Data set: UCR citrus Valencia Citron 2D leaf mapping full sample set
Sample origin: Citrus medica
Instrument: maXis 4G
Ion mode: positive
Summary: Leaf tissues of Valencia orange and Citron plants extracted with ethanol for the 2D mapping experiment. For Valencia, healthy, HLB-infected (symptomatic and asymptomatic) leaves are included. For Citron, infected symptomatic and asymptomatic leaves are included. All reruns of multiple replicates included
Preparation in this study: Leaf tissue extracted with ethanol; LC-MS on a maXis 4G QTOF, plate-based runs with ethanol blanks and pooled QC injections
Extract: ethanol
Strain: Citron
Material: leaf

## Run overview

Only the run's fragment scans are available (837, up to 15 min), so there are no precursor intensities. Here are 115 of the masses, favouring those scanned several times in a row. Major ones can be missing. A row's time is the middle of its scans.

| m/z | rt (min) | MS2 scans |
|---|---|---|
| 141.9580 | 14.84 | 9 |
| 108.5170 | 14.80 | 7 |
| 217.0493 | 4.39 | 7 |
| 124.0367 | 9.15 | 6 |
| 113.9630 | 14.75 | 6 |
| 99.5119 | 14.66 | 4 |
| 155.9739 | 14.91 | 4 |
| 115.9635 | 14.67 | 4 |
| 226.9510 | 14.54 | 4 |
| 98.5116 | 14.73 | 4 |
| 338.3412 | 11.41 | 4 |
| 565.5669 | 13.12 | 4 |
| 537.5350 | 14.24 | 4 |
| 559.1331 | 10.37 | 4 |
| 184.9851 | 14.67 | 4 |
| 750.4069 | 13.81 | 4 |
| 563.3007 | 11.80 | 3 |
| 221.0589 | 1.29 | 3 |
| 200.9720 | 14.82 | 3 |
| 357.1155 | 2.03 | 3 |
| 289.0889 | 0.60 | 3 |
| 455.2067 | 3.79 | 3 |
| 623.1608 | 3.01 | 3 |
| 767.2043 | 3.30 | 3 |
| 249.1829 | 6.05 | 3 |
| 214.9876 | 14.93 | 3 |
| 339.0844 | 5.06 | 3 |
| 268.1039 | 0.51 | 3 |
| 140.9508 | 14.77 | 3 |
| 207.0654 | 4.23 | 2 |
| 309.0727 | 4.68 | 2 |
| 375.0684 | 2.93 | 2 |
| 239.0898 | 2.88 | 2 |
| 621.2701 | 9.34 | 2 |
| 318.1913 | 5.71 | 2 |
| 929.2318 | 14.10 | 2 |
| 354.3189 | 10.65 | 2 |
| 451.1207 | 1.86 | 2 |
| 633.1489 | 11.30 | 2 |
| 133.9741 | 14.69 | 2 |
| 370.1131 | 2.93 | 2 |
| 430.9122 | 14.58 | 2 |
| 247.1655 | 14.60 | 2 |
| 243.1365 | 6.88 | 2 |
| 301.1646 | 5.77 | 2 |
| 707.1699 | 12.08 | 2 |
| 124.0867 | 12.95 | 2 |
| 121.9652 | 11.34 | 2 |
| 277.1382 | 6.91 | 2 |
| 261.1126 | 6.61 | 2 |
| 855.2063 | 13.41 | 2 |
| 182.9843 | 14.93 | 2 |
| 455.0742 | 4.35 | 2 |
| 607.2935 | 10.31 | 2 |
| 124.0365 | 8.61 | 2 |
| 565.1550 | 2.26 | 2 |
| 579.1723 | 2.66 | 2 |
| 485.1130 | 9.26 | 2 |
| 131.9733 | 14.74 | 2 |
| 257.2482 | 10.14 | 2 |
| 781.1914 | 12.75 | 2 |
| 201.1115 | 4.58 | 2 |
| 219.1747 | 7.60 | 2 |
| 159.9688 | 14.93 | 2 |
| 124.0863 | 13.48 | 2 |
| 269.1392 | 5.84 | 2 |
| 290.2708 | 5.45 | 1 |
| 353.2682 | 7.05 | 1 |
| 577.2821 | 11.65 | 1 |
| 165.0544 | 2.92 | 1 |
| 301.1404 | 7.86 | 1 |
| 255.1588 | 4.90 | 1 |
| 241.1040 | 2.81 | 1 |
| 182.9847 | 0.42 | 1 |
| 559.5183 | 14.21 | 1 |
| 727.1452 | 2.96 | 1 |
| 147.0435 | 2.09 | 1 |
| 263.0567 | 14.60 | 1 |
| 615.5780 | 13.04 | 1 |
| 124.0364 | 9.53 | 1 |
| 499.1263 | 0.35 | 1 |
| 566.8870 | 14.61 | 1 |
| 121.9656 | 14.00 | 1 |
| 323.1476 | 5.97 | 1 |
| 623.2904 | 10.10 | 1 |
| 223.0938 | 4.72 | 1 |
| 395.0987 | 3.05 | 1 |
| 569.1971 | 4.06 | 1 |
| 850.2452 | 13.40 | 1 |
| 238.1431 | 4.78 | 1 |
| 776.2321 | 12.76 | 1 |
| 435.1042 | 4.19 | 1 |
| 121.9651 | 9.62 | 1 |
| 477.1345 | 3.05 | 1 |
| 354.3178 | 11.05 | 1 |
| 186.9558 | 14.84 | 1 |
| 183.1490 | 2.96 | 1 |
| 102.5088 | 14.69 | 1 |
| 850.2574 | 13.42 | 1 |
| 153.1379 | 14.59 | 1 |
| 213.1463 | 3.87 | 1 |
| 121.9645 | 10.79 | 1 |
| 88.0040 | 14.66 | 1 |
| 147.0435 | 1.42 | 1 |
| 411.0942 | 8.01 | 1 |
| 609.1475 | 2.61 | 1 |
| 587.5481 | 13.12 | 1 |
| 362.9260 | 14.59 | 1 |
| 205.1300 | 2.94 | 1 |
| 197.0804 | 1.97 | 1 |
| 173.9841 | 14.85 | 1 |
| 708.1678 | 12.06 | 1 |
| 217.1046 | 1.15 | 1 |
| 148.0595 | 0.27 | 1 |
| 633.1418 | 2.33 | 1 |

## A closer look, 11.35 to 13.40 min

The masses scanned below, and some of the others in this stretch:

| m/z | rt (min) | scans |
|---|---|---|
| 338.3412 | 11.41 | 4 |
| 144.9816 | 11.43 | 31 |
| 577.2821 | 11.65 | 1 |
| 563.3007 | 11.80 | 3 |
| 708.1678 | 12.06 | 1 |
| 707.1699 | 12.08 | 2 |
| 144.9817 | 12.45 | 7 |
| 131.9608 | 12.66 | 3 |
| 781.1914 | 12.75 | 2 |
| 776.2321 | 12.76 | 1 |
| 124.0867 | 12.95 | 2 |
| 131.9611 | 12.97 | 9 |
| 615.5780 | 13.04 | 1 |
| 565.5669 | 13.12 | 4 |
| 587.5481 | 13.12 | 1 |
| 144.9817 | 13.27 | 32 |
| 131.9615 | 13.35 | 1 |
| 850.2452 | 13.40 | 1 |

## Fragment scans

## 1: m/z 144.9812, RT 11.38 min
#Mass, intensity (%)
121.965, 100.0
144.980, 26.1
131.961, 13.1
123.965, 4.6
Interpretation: Reads as inorganic or metal-containing ion. Estimated probability 0.80.

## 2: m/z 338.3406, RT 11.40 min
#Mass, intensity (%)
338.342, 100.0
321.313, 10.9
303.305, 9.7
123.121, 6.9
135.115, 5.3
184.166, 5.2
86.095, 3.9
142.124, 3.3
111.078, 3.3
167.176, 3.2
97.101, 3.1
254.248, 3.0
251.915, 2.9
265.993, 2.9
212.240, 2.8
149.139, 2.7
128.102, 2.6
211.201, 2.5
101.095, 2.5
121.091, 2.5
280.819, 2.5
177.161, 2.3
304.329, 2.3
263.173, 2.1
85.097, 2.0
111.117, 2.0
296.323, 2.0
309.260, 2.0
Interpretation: Probably FA 22:1 amide, C22H43NO, as [M+H]+.

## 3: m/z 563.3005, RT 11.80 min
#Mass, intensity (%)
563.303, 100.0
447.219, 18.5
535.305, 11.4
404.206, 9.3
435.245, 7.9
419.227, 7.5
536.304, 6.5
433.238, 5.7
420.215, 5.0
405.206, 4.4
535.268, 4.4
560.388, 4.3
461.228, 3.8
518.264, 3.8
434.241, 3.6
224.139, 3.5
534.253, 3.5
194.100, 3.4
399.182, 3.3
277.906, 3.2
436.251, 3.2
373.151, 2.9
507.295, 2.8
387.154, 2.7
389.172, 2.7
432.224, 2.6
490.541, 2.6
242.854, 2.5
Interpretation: Losses from the precursor: CO to 535.305, C2H4 to 535.268.

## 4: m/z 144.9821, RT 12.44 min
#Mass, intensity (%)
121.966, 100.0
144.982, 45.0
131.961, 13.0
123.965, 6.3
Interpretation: Reads as inorganic or metal-containing ion. Estimated probability 0.80.

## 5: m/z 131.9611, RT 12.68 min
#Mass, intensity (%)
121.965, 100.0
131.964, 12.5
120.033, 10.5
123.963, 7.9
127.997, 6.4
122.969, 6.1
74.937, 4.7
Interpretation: Reads as inorganic or metal-containing ion. A better scan would help confirm this. Estimated probability 0.78.

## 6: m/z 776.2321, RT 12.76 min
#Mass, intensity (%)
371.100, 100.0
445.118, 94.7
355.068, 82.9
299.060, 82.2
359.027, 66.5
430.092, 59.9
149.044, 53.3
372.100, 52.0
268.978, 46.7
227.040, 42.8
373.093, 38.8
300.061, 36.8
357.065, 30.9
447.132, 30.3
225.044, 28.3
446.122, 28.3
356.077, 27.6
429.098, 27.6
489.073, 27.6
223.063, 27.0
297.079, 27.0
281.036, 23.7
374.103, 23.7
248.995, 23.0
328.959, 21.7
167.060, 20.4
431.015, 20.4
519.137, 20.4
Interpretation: Reads as siloxane background ion. A better scan would help confirm this. Estimated probability 0.93.

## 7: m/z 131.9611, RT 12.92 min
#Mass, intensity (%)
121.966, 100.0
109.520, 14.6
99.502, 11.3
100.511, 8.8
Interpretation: Reads as inorganic or metal-containing ion. A better scan would help confirm this. Estimated probability 0.73.

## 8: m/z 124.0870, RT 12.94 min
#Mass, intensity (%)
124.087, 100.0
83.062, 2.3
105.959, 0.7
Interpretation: Best ion formula, uncertain: C6H10N3+. A better scan would help confirm this.

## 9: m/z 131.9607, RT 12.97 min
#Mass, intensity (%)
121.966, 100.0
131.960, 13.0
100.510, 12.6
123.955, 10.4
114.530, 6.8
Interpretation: Reads as inorganic or metal-containing ion. A better scan would help confirm this. Estimated probability 0.77.

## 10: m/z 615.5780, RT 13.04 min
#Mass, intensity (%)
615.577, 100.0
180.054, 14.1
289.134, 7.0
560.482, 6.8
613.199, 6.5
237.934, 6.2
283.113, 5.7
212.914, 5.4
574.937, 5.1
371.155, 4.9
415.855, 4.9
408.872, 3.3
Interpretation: Ion formula C38H76N2NaO2+; adduct and structure open. This ion alone may not settle the call.

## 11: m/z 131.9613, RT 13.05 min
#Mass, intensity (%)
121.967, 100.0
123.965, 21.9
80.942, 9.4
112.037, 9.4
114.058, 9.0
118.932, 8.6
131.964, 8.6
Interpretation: Reads as inorganic or metal-containing ion. Estimated probability 0.80.

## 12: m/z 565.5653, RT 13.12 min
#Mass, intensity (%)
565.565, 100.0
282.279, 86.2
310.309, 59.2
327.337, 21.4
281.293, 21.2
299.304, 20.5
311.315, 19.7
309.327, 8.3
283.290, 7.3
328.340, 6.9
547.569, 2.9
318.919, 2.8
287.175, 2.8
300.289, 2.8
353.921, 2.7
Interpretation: Likely N-[2-(hexadecanoylamino)ethyl]octadecanamide, CCCCCCCCCCCCCCCCCC(=O)NCCNC(=O)CCCCCCCCCCCCCCC or a close isomer (C36H72N2O2, [M+H]+). Estimated probability 0.71.
Fragment ions:
  565.565: precursor
  327.337: C20H43N2O+
  310.309: C20H40NO+
  309.327: C20H41N2+
  299.304: C18H39N2O+
  282.279: C18H36NO+
  281.293: C18H37N2+

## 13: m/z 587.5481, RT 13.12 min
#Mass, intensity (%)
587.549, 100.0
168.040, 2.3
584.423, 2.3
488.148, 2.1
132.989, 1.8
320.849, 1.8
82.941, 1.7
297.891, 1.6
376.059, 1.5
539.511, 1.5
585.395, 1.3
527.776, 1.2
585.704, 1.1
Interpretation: Appears at about the same time as scan 12, and together they fit one molecule, C36H72N2O2, as [M+H]+ there and [M+Na]+ here. So this ion is probably C36H72N2NaO2+.

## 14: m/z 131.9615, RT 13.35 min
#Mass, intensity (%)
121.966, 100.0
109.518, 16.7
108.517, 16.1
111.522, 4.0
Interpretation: Reads as inorganic or metal-containing ion. A better scan would help confirm this. Estimated probability 0.66.

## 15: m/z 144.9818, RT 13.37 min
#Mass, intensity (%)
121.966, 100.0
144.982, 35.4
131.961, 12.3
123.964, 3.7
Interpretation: Reads as inorganic or metal-containing ion. Estimated probability 0.80.

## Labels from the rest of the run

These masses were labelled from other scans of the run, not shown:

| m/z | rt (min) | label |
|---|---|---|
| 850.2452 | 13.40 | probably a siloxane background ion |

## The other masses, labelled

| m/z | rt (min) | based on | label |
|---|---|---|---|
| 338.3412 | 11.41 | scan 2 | likely FA 22:1 amide, C22H43NO [M+H]+, usually a lab contaminant |
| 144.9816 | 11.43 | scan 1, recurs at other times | probably an inorganic or metal-containing ion (perhaps background, or a peak's tail) |
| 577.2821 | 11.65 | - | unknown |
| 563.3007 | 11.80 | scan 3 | unknown |
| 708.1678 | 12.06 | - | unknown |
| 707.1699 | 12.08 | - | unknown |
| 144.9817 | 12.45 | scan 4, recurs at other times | probably an inorganic or metal-containing ion (perhaps background, or a peak's tail) |
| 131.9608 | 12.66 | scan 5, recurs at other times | probably an inorganic or metal-containing ion (perhaps background, or a peak's tail) |
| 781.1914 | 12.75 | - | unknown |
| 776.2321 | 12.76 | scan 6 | probably a siloxane background ion |
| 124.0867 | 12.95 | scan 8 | tentatively C6H10N3+ |
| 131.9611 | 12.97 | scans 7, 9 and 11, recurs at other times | probably an inorganic or metal-containing ion (perhaps background, or a peak's tail) |
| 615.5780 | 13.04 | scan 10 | probably C38H76N2NaO2+ |
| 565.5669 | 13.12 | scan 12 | likely N-[2-(hexadecanoylamino)ethyl]octadecanamide or an isomer, C36H72N2O2 [M+H]+, usually a lab contaminant |
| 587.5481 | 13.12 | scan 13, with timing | probably [M+Na]+ of the molecule that gives 565.5669 (likely N-[2-(hexadecanoylamino)ethyl]octadecanamide or an isomer), usually a lab contaminant |
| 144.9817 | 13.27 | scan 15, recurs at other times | probably an inorganic or metal-containing ion (perhaps background, or a peak's tail) |
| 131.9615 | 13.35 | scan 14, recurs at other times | probably an inorganic or metal-containing ion (perhaps background, or a peak's tail) |

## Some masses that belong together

- At 13.12 min, 2 masses probably come from one molecule, likely N-[2-(hexadecanoylamino)ethyl]octadecanamide or an isomer (C36H72N2O2), usually a lab contaminant: 565.5669 [M+H]+ and 587.5481 [M+Na]+.